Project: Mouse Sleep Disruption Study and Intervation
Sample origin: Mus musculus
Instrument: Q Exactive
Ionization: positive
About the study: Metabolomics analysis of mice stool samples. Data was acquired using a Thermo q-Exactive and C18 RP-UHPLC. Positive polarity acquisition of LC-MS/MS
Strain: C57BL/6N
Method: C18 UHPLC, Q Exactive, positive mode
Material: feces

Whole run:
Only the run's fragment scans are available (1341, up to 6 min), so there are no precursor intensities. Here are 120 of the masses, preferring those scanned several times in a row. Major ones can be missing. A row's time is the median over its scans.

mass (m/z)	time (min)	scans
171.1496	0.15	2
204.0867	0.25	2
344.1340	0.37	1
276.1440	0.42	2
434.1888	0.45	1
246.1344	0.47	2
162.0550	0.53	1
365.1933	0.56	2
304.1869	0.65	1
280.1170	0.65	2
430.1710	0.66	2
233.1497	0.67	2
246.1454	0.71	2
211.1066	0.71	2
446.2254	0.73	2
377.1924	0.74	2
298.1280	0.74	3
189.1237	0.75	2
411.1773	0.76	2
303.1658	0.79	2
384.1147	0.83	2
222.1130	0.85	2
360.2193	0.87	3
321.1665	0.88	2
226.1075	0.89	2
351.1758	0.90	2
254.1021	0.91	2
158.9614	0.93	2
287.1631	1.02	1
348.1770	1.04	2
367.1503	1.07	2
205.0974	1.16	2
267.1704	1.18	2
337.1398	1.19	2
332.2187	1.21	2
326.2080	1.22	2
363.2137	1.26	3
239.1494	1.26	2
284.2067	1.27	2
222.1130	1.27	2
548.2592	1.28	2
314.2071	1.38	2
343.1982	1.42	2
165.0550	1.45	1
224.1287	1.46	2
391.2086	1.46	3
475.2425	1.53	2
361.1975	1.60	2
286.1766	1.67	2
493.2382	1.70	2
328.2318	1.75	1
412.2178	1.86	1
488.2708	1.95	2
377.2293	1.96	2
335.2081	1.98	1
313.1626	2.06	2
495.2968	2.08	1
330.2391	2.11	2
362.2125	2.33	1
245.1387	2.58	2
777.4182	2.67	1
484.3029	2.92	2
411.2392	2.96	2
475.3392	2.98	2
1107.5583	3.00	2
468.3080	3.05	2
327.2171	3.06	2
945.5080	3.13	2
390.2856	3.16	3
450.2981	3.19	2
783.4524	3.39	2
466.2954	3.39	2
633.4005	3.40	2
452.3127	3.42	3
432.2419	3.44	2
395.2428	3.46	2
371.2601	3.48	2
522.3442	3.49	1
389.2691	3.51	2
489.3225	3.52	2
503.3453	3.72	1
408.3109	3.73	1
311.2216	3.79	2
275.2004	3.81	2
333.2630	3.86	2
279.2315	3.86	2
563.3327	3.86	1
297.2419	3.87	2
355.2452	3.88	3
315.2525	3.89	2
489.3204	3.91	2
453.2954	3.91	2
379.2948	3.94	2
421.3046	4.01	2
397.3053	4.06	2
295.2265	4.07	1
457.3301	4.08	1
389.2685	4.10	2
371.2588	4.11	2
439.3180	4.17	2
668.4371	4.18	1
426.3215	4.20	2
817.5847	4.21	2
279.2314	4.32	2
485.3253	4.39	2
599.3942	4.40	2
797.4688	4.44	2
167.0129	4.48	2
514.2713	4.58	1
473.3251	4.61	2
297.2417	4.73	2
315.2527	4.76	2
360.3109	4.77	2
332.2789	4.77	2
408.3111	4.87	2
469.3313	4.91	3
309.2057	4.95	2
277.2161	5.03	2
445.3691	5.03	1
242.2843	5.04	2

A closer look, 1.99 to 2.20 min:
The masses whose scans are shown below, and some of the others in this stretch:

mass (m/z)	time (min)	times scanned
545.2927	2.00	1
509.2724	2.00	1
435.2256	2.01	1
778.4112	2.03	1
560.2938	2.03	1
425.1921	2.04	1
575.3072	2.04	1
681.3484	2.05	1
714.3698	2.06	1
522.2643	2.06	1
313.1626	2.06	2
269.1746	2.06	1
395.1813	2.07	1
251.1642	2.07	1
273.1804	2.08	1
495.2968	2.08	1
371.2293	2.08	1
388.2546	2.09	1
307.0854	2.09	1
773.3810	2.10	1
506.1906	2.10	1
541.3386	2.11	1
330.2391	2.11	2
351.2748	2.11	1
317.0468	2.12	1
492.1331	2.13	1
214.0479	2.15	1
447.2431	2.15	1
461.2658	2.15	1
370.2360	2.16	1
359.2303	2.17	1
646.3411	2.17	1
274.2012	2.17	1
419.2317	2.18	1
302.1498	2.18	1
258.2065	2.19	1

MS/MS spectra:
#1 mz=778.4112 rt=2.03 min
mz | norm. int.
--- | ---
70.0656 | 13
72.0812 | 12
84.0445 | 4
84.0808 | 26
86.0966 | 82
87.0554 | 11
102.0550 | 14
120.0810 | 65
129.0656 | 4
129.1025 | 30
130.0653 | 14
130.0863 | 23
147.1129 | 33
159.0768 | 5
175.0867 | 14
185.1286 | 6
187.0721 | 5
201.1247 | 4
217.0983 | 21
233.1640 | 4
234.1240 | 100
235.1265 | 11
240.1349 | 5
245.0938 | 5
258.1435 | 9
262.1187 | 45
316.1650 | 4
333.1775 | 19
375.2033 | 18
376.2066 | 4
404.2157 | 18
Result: Best ion formula, uncertain: C35H56N9O11+. (p = 0.76).
Fragment ions:
m/z 70.0656 C4H8N+
m/z 72.0812 C4H10N+
m/z 84.0445 C4H6NO+
m/z 84.0808 C5H10N+
m/z 86.0966 C5H12N+
m/z 87.0554 C3H7N2O+
m/z 102.0550 C4H8NO2+
m/z 120.0810 C8H10N+
m/z 129.0656 C5H9N2O2+
m/z 129.1025 C6H13N2O+
m/z 130.0653 C9H8N+
m/z 130.0863 C6H12NO2+
m/z 147.1129 C6H15N2O2+
m/z 159.0768 C6H11N2O3+
m/z 175.0867 C10H11N2O+
m/z 185.1286 C9H17N2O2+
m/z 201.1247 C9H17N2O3+
m/z 217.0983 C12H13N2O2+
m/z 234.1240 C12H16N3O2+
m/z 240.1349 C11H18N3O3+
m/z 262.1187 C13H16N3O3+

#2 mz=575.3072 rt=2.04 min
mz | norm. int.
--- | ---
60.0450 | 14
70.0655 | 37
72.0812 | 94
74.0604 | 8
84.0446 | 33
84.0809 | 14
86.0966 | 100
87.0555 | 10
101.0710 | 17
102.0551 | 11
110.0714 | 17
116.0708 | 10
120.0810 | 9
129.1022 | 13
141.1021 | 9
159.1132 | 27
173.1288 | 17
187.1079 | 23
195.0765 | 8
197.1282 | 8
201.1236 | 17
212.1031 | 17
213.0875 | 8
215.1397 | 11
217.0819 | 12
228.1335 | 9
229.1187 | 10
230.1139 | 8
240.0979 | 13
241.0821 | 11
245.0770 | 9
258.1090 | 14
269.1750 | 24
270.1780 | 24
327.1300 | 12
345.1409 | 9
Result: Best ion formula, uncertain: C24H43N6O10+. This ion alone may not settle the call. (p = 0.59).
Fragment ions:
m/z 60.0450 C2H6NO+
m/z 70.0655 C4H8N+
m/z 72.0812 C4H10N+
m/z 74.0604 C3H8NO+
m/z 84.0446 C4H6NO+
m/z 84.0809 C5H10N+
m/z 86.0966 C5H12N+
m/z 87.0555 C3H7N2O+
m/z 101.0710 C4H9N2O+
m/z 102.0551 C4H8NO2+
m/z 110.0714 C5H8N3+
m/z 116.0708 C5H10NO2+
m/z 120.0810 C8H10N+
m/z 129.1022 C6H13N2O+
m/z 141.1021 C7H13N2O+
m/z 159.1132 C7H15N2O2+
m/z 173.1288 C8H17N2O2+
m/z 187.1079 C8H15N2O3+
m/z 195.0765 C9H11N2O3+
m/z 197.1282 C10H17N2O2+
m/z 201.1236 C9H17N2O3+
m/z 212.1031 C9H14N3O3+
m/z 215.1397 C10H19N2O3+
m/z 217.0819 C8H13N2O5+
m/z 230.1139 C9H16N3O4+
m/z 240.0979 C10H14N3O4+
m/z 258.1090 C10H16N3O5+
m/z 270.1780 C8H24N5O5+
m/z 345.1409 C13H21N4O7+

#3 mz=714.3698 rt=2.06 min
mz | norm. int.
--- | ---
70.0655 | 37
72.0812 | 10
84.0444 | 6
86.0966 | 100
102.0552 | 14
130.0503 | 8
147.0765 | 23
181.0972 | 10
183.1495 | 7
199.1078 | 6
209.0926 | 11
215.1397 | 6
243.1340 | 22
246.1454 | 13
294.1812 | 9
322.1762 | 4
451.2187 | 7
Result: C31H52N7O12+; most likely C31H51N7O12 as [M+H]+. No structure assigned. (p = 0.81). Class: Polypeptides.
Fragment ions:
m/z 70.0655 C4H8N+
m/z 72.0812 C4H10N+
m/z 84.0444 C4H6NO+
m/z 86.0966 C5H12N+
m/z 102.0552 C4H8NO2+
m/z 130.0503 C5H8NO3+
m/z 147.0765 C5H11N2O3+
m/z 181.0972 C9H13N2O2+
m/z 183.1495 C10H19N2O+
m/z 199.1078 C9H15N2O3+
m/z 209.0926 C10H13N2O3+
m/z 215.1397 C10H19N2O3+
m/z 294.1812 C15H24N3O3+

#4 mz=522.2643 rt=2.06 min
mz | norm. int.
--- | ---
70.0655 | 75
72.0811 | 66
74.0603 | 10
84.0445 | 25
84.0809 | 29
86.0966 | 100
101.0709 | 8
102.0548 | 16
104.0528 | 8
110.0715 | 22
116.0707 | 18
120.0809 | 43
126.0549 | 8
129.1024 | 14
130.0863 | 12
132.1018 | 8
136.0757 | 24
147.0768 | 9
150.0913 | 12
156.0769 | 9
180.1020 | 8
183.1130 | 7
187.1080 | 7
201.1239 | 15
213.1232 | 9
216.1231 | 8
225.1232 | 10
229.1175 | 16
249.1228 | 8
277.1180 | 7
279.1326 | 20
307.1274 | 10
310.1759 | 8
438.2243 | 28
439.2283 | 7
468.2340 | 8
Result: Fragments with one fitting formula: 120.0809 C8H10N+, 116.0707 C5H10NO2+, 102.0548 C4H8NO2+, 101.0709 C4H9N2O+, 86.0966 C5H12N+, 84.0809 C5H10N+, 84.0445 C4H6NO+, 74.0603 C3H8NO+, 72.0811 C4H10N+, 70.0655 C4H8N+. No formula scored well. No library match.

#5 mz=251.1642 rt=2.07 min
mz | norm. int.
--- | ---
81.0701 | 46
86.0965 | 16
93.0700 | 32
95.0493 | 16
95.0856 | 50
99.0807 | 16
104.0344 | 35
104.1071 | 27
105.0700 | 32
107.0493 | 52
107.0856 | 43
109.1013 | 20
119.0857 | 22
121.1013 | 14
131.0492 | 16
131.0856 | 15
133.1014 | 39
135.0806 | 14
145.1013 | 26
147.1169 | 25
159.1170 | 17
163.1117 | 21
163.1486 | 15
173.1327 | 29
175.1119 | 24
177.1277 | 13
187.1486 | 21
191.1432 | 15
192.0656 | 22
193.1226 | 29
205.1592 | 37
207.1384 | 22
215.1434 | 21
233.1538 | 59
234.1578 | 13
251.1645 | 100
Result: Precursor loses H2O to 233.1538, 2 H2O to 215.1434, CH2O2 to 205.1592, CH2O2 + H2O to 187.1486. Fragments with one fitting formula: 173.1327 C13H17+, 163.1486 C12H19+, 159.1170 C12H15+, 147.1169 C11H15+, 145.1013 C11H13+, 133.1014 C10H13+, 131.0856 C10H11+, 121.1013 C9H13+, 119.0857 C9H11+, 109.1013 C8H13+, 107.0856 C8H11+, 105.0700 C8H9+, 104.1071 C5H14NO+, 95.0856 C7H11+, 93.0700 C7H9+, 86.0965 C5H12N+, 81.0701 C6H9+. No formula scored well. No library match.

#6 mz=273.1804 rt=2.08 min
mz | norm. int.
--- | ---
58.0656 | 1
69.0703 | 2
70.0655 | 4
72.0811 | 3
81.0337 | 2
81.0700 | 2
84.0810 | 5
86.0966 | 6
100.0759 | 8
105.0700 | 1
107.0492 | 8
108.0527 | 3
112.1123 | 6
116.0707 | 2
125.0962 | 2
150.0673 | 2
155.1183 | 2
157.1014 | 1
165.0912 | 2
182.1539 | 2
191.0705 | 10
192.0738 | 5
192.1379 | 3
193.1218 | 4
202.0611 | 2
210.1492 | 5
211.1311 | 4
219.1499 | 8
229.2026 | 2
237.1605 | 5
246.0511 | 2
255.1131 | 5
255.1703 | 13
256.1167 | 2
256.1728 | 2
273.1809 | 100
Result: Best ion formula, uncertain: C13H25N2O4+. This scan alone may not settle the call. (p = 0.73).
Fragment ions:
m/z 58.0656 C3H8N+
m/z 69.0703 C5H9+
m/z 70.0655 C4H8N+
m/z 72.0811 C4H10N+
m/z 81.0337 C5H5O+ loss of C8H20N2O3
m/z 81.0700 C6H9+ loss of C7H16N2O4
m/z 84.0810 C5H10N+ loss of C8H15NO4
m/z 86.0966 C5H12N+ loss of C8H13NO4
m/z 100.0759 C5H10NO+ loss of C8H15NO3
m/z 105.0700 C8H9+
m/z 107.0492 C7H7O+
m/z 112.1123 C7H14N+ loss of C6H11NO4
m/z 116.0707 C5H10NO2+ loss of C8H15NO2
m/z 125.0962 C8H13O+ loss of C5H12N2O3
m/z 150.0673 C9H10O2+•
m/z 155.1183 C8H15N2O+ loss of C5H10O3
m/z 157.1014 C12H13+
m/z 165.0912 C10H13O2+
m/z 182.1539 C11H20NO+ loss of C2H5NO3
m/z 192.1379 C12H18NO+
m/z 193.1218 C12H17O2+
m/z 210.1492 C12H20NO2+ loss of CH5NO2
m/z 219.1499 C13H19N2O+ loss of 3 H2O
m/z 237.1605 C13H21N2O2+ loss of 2 H2O
m/z 255.1703 C13H23N2O3+ loss of H2O
m/z 273.1809 precursor

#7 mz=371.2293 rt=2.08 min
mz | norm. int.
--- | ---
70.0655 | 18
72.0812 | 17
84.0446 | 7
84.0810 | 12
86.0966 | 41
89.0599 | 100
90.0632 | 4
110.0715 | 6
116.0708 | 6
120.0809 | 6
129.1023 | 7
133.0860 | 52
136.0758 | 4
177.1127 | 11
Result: Fragments with one fitting formula: 120.0809 C8H10N+, 116.0708 C5H10NO2+, 89.0599 C4H9O2+, 86.0966 C5H12N+, 84.0810 C5H10N+, 84.0446 C4H6NO+, 72.0812 C4H10N+, 70.0655 C4H8N+. Ranked ion formulas (unconfirmed): C17H31N4O5+ 0.12. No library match.

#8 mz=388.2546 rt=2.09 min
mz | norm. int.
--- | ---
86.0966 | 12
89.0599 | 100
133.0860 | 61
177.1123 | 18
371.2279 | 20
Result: Likely Octaethylene glycol, OCCOCCOCCOCCOCCOCCOCCOCCO (C16H34O9, [M+NH4]+). (p = 0.74). Class: Organooxygen compounds.
Chance of each structure for C16H34O9 [M+NH4]+:
74% Octaethylene glycol, OCCOCCOCCOCCOCCOCCOCCOCCO
26% something else
Fragment ions:
m/z 89.0599 C4H9O2+
m/z 133.0860 C6H13O3+
m/z 177.1123 C8H17O4+
m/z 371.2279 C16H35O9+ loss of NH3

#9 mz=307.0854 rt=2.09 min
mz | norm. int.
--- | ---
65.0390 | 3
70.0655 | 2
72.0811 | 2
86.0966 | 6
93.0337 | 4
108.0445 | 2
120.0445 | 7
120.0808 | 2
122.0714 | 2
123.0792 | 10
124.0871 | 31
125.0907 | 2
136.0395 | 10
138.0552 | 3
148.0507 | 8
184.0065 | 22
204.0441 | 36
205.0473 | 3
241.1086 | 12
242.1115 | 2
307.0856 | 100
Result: Likely Cc1cc(C)nc(NS(=O)(=O)c2ccc(NC=O)cc2)n1 (C13H14N4O3S, [M+H]+). (p = 0.73). Class: Benzene and substituted derivatives.
Chance of each structure for C13H14N4O3S [M+H]+:
73% Cc1cc(C)nc(NS(=O)(=O)c2ccc(NC=O)cc2)n1
27% something else
Fragment ions:
m/z 65.0390 C5H5+
m/z 70.0655 C4H8N+
m/z 72.0811 C4H10N+
m/z 93.0337 C6H5O+
m/z 108.0445 C6H6NO+ loss of C7H9N3O2S
m/z 120.0445 C7H6NO+ loss of C6H9N3O2S
m/z 120.0808 C8H10N+ loss of C5H5N3O3S
m/z 122.0714 C6H8N3+ loss of C7H7NO3S
m/z 123.0792 C6H9N3+•
m/z 124.0871 C6H10N3+ loss of C7H5NO3S
m/z 136.0395 C7H6NO2+ loss of C6H9N3OS
m/z 138.0552 C7H8NO2+ loss of C6H7N3OS
m/z 148.0507 C7H6N3O+ loss of C6H9NO2S
m/z 184.0065 C7H6NO3S+ loss of C6H9N3
m/z 204.0441 C6H10N3O3S+ loss of C7H5N
m/z 241.1086 C13H13N4O+ loss of H2O2S
m/z 307.0856 precursor

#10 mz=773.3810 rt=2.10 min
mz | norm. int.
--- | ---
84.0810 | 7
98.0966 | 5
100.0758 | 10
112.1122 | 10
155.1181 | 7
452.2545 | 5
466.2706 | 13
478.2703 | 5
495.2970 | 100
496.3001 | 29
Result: Fragments with one fitting formula: 112.1122 C7H14N+, 84.0810 C5H10N+. No formula scored well. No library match.

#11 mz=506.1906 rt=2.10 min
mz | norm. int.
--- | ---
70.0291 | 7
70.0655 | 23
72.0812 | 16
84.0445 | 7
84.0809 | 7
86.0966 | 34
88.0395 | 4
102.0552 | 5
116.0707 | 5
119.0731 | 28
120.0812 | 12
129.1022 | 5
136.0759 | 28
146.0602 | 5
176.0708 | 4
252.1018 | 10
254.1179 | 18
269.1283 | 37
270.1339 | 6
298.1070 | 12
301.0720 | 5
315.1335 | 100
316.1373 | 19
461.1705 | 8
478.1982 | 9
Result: C27H28N3O7+; most likely C27H27N3O7 as [M+H]+. No structure assigned. This scan alone may not settle the call. (p = 0.78).
Fragment ions:
m/z 70.0291 C3H4NO+
m/z 70.0655 C4H8N+
m/z 72.0812 C4H10N+
m/z 84.0445 C4H6NO+
m/z 84.0809 C5H10N+
m/z 86.0966 C5H12N+
m/z 88.0395 C3H6NO2+
m/z 102.0552 C4H8NO2+
m/z 116.0707 C5H10NO2+
m/z 119.0731 C8H9N+•
m/z 120.0812 C8H10N+
m/z 129.1022 C6H13N2O+
m/z 136.0759 C8H10NO+
m/z 146.0602 C9H8NO+
m/z 176.0708 C10H10NO2+
m/z 252.1018 C16H14NO2+
m/z 254.1179 C16H16NO2+
m/z 269.1283 C16H17N2O2+
m/z 298.1070 C17H16NO4+
m/z 301.0720 C16H13O6+
m/z 315.1335 C17H19N2O4+ loss of C10H9NO3
m/z 461.1705 C26H25N2O6+ loss of CH3NO
m/z 478.1982 C26H28N3O6+ loss of CO

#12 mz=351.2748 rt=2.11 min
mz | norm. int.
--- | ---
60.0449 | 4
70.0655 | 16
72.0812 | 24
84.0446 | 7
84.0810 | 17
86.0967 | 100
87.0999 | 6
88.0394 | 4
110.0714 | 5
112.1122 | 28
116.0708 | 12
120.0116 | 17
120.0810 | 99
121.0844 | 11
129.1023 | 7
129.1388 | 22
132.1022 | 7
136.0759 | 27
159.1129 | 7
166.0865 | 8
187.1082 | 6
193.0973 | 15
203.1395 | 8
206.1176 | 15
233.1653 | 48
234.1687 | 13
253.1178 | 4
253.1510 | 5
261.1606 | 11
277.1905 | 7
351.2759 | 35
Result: C19H35N4O2+; most likely C19H34N4O2 as [M+H]+. No structure assigned. This scan alone may not settle the call. (p = 0.71).
Chance of each structure for C19H34N4O2 [M+H]+:
33% NCCCNCCCCNCCCNC(=O)CCc1ccc(O)cc1
4% NCCCNCCCCNCCCNC(=O)CCc1ccccc1O
4% NCCCNCCCCNCCCNC(=O)CCc1cccc(O)c1
59% something else
Fragment ions:
m/z 60.0449 C2H6NO+
m/z 70.0655 C4H8N+
m/z 72.0812 C4H10N+
m/z 84.0446 C4H6NO+
m/z 84.0810 C5H10N+
m/z 86.0967 C5H12N+
m/z 88.0394 C3H6NO2+
m/z 110.0714 C5H8N3+
m/z 112.1122 C7H14N+
m/z 116.0708 C5H10NO2+
m/z 120.0810 C8H10N+
m/z 129.1023 C6H13N2O+
m/z 129.1388 C7H17N2+
m/z 132.1022 C6H14NO2+
m/z 136.0759 C8H10NO+
m/z 159.1129 C7H15N2O2+ loss of C12H20N2
m/z 166.0865 C9H12NO2+ loss of C10H23N3
m/z 193.0973 C10H13N2O2+ loss of C9H22N2
m/z 206.1176 C12H16NO2+ loss of C7H19N3
m/z 233.1653 C14H21N2O+ loss of C5H14N2O
m/z 277.1905 C16H25N2O2+ loss of C3H10N2
m/z 351.2759 precursor

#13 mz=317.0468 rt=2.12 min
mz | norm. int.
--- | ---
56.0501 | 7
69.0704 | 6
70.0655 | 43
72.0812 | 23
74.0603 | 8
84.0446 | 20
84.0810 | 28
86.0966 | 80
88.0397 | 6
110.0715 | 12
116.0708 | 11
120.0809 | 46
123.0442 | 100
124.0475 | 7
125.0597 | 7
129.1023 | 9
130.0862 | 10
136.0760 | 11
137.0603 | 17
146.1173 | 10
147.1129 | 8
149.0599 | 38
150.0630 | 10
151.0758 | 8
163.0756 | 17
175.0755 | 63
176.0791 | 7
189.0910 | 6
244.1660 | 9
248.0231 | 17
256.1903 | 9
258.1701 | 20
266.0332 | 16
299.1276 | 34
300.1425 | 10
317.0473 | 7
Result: Fragments with one fitting formula: 116.0708 C5H10NO2+, 88.0397 C3H6NO2+, 86.0966 C5H12N+, 84.0810 C5H10N+, 84.0446 C4H6NO+, 74.0603 C3H8NO+, 72.0812 C4H10N+, 70.0655 C4H8N+, 69.0704 C5H9+, 56.0501 C3H6N+. No formula scored well. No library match.

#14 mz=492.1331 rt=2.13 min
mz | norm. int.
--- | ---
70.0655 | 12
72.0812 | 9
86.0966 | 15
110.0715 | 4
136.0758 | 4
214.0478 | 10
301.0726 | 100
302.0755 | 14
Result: Fragments with one fitting formula: 86.0966 C5H12N+, 72.0812 C4H10N+, 70.0655 C4H8N+. No formula scored well. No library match.

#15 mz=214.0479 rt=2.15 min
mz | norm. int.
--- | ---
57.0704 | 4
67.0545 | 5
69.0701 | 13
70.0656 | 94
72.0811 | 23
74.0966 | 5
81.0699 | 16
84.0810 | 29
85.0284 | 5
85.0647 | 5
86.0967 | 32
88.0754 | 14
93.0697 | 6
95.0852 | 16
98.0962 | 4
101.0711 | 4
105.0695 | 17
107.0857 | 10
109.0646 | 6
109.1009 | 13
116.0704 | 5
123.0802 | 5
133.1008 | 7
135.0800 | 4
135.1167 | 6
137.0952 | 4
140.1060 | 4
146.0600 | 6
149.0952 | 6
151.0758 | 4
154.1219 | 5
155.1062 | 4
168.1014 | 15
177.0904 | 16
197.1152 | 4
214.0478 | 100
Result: Best ion formula, uncertain: C10H9NNaO3+.

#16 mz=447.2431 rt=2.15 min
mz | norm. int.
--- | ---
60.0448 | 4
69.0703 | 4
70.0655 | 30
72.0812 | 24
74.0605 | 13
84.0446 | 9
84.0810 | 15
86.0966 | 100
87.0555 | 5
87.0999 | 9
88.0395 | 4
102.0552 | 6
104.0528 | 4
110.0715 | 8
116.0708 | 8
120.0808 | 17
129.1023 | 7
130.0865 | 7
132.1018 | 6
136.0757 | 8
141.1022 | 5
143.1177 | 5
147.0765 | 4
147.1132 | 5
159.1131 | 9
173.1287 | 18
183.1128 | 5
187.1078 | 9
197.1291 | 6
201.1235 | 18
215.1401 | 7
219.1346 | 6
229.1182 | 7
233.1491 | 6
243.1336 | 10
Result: Best ion formula, uncertain: C19H35N4O8+. This scan alone may not settle the call. (p = 0.54).
Fragment ions:
m/z 60.0448 C2H6NO+
m/z 69.0703 C5H9+
m/z 70.0655 C4H8N+
m/z 72.0812 C4H10N+
m/z 74.0605 C3H8NO+
m/z 84.0446 C4H6NO+
m/z 84.0810 C5H10N+
m/z 86.0966 C5H12N+
m/z 87.0555 C3H7N2O+
m/z 88.0395 C3H6NO2+
m/z 102.0552 C4H8NO2+
m/z 110.0715 C5H8N3+
m/z 116.0708 C5H10NO2+
m/z 120.0808 C8H10N+
m/z 129.1023 C6H13N2O+
m/z 130.0865 C6H12NO2+
m/z 132.1018 C6H14NO2+
m/z 136.0757 C8H10NO+
m/z 141.1022 C7H13N2O+
m/z 143.1177 C7H15N2O+
m/z 147.0765 C5H11N2O3+
m/z 147.1132 C6H15N2O2+
m/z 159.1131 C7H15N2O2+
m/z 173.1287 C8H17N2O2+
m/z 183.1128 C9H15N2O2+
m/z 187.1078 C8H15N2O3+
m/z 197.1291 C10H17N2O2+
m/z 201.1235 C9H17N2O3+
m/z 215.1401 C10H19N2O3+
m/z 219.1346 C9H19N2O4+
m/z 229.1182 C10H17N2O4+
m/z 233.1491 C10H21N2O4+
m/z 243.1336 C11H19N2O4+

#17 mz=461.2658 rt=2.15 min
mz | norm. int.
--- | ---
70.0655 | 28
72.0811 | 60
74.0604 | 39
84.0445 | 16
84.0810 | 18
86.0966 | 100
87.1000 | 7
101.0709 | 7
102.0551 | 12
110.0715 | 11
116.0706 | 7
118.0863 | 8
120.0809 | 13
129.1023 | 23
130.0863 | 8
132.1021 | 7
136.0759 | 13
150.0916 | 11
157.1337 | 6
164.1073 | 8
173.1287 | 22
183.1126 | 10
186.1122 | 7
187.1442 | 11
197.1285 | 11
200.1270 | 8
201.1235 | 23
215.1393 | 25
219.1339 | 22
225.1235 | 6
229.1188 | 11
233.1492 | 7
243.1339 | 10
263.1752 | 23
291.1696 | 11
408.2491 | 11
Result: Fragments with one fitting formula: 120.0809 C8H10N+, 118.0863 C5H12NO2+, 116.0706 C5H10NO2+, 102.0551 C4H8NO2+, 101.0709 C4H9N2O+, 86.0966 C5H12N+, 84.0810 C5H10N+, 84.0445 C4H6NO+, 74.0604 C3H8NO+, 72.0811 C4H10N+, 70.0655 C4H8N+. Ranked ion formulas (unconfirmed): C25H37N2O6+ 0.13. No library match.

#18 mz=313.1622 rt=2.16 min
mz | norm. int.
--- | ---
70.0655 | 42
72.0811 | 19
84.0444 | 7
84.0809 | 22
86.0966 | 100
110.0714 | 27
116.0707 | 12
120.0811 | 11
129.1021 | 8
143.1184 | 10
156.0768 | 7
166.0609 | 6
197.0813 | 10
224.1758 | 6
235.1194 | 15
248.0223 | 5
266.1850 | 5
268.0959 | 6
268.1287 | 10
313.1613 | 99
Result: Fragments with one fitting formula: 120.0811 C8H10N+, 116.0707 C5H10NO2+, 86.0966 C5H12N+, 84.0809 C5H10N+, 84.0444 C4H6NO+, 72.0811 C4H10N+, 70.0655 C4H8N+. No formula scored well. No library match.

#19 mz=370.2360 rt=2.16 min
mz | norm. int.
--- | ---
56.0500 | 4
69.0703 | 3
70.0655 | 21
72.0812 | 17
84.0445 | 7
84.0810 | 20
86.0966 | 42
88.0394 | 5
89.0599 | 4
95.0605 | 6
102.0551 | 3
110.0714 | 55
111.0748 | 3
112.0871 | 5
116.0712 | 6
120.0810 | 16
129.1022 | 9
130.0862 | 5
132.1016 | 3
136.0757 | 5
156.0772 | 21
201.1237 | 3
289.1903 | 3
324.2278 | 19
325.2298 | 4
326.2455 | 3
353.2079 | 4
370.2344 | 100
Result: Ranked ion formulas (unconfirmed): C18H32N3O5+ 0.65. Top candidate: [M+H]+ of C18H31N3O5. If C18H32N3O5+: assigned ions: 353.2079 C18H29N2O5+, 326.2455 C17H32N3O3+, 324.2278 C17H30N3O3+, 289.1903 C17H25N2O2+, 201.1237 C9H17N2O3+, 156.0772 C6H10N3O2+, 136.0757 C8H10NO+, 132.1016 C6H14NO2+, 130.0862 C6H12NO2+, 129.1022 C6H13N2O+, 120.0810 C8H10N+, 116.0712 C5H10NO2+, 112.0871 C5H10N3+, 110.0714 C5H8N3+, 102.0551 C4H8NO2+, 95.0605 C5H7N2+, 88.0394 C3H6NO2+, 86.0966 C5H12N+, 84.0810 C5H10N+, 84.0445 C4H6NO+, 72.0812 C4H10N+, 70.0655 C4H8N+, 69.0703 C5H9+, 56.0500 C3H6N+. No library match.

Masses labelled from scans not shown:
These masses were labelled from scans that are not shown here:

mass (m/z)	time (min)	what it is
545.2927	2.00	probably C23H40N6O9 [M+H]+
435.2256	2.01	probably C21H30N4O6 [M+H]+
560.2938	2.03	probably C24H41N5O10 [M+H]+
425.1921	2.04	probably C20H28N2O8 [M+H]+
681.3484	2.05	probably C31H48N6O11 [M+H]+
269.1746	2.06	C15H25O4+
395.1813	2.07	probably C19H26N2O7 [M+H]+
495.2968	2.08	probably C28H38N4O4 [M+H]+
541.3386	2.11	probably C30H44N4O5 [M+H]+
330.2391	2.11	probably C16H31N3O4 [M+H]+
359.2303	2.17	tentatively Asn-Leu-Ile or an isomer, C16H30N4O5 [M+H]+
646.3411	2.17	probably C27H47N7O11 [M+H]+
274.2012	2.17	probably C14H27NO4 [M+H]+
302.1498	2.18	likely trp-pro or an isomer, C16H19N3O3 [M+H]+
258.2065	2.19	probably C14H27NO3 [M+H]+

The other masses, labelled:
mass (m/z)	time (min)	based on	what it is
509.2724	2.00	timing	probably [M+H-2H2O]+ of the molecule that gives 545.2927 (C23H40N6O9)
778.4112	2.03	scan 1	tentatively C35H56N9O11+
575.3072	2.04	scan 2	tentatively C24H43N6O10+
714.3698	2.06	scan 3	probably C31H51N7O12 [M+H]+
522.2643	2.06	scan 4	not assigned
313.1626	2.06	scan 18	not assigned
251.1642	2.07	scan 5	not assigned
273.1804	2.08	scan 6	tentatively C13H25N2O4+
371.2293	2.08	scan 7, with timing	probably [M+H]+ of the molecule that gives 388.2546 (likely Octaethylene glycol), usually a lab contaminant
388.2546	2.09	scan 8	likely Octaethylene glycol, C16H34O9 [M+NH4]+, usually a lab contaminant
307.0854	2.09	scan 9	likely Cc1cc(C)nc(NS(=O)(=O)c2ccc(NC=O)cc2)n1, C13H14N4O3S [M+H]+
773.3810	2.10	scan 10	not assigned
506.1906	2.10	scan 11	probably C27H27N3O7 [M+H]+
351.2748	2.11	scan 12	probably C19H34N4O2 [M+H]+
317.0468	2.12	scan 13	not assigned
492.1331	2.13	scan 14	not assigned
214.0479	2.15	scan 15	tentatively C10H9NNaO3+
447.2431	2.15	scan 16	tentatively C19H35N4O8+
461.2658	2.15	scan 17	not assigned
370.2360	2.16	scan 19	not assigned
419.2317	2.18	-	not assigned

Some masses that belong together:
- At 2.00 min, 2 masses probably come from one molecule, C23H40N6O9: 545.2927 [M+H]+ and 509.2724 [M+H-2H2O]+.
- At 2.09 min, 2 masses probably come from one molecule, likely Octaethylene glycol (C16H34O9), usually a lab contaminant: 388.2546 [M+NH4]+ and 371.2293 [M+H]+.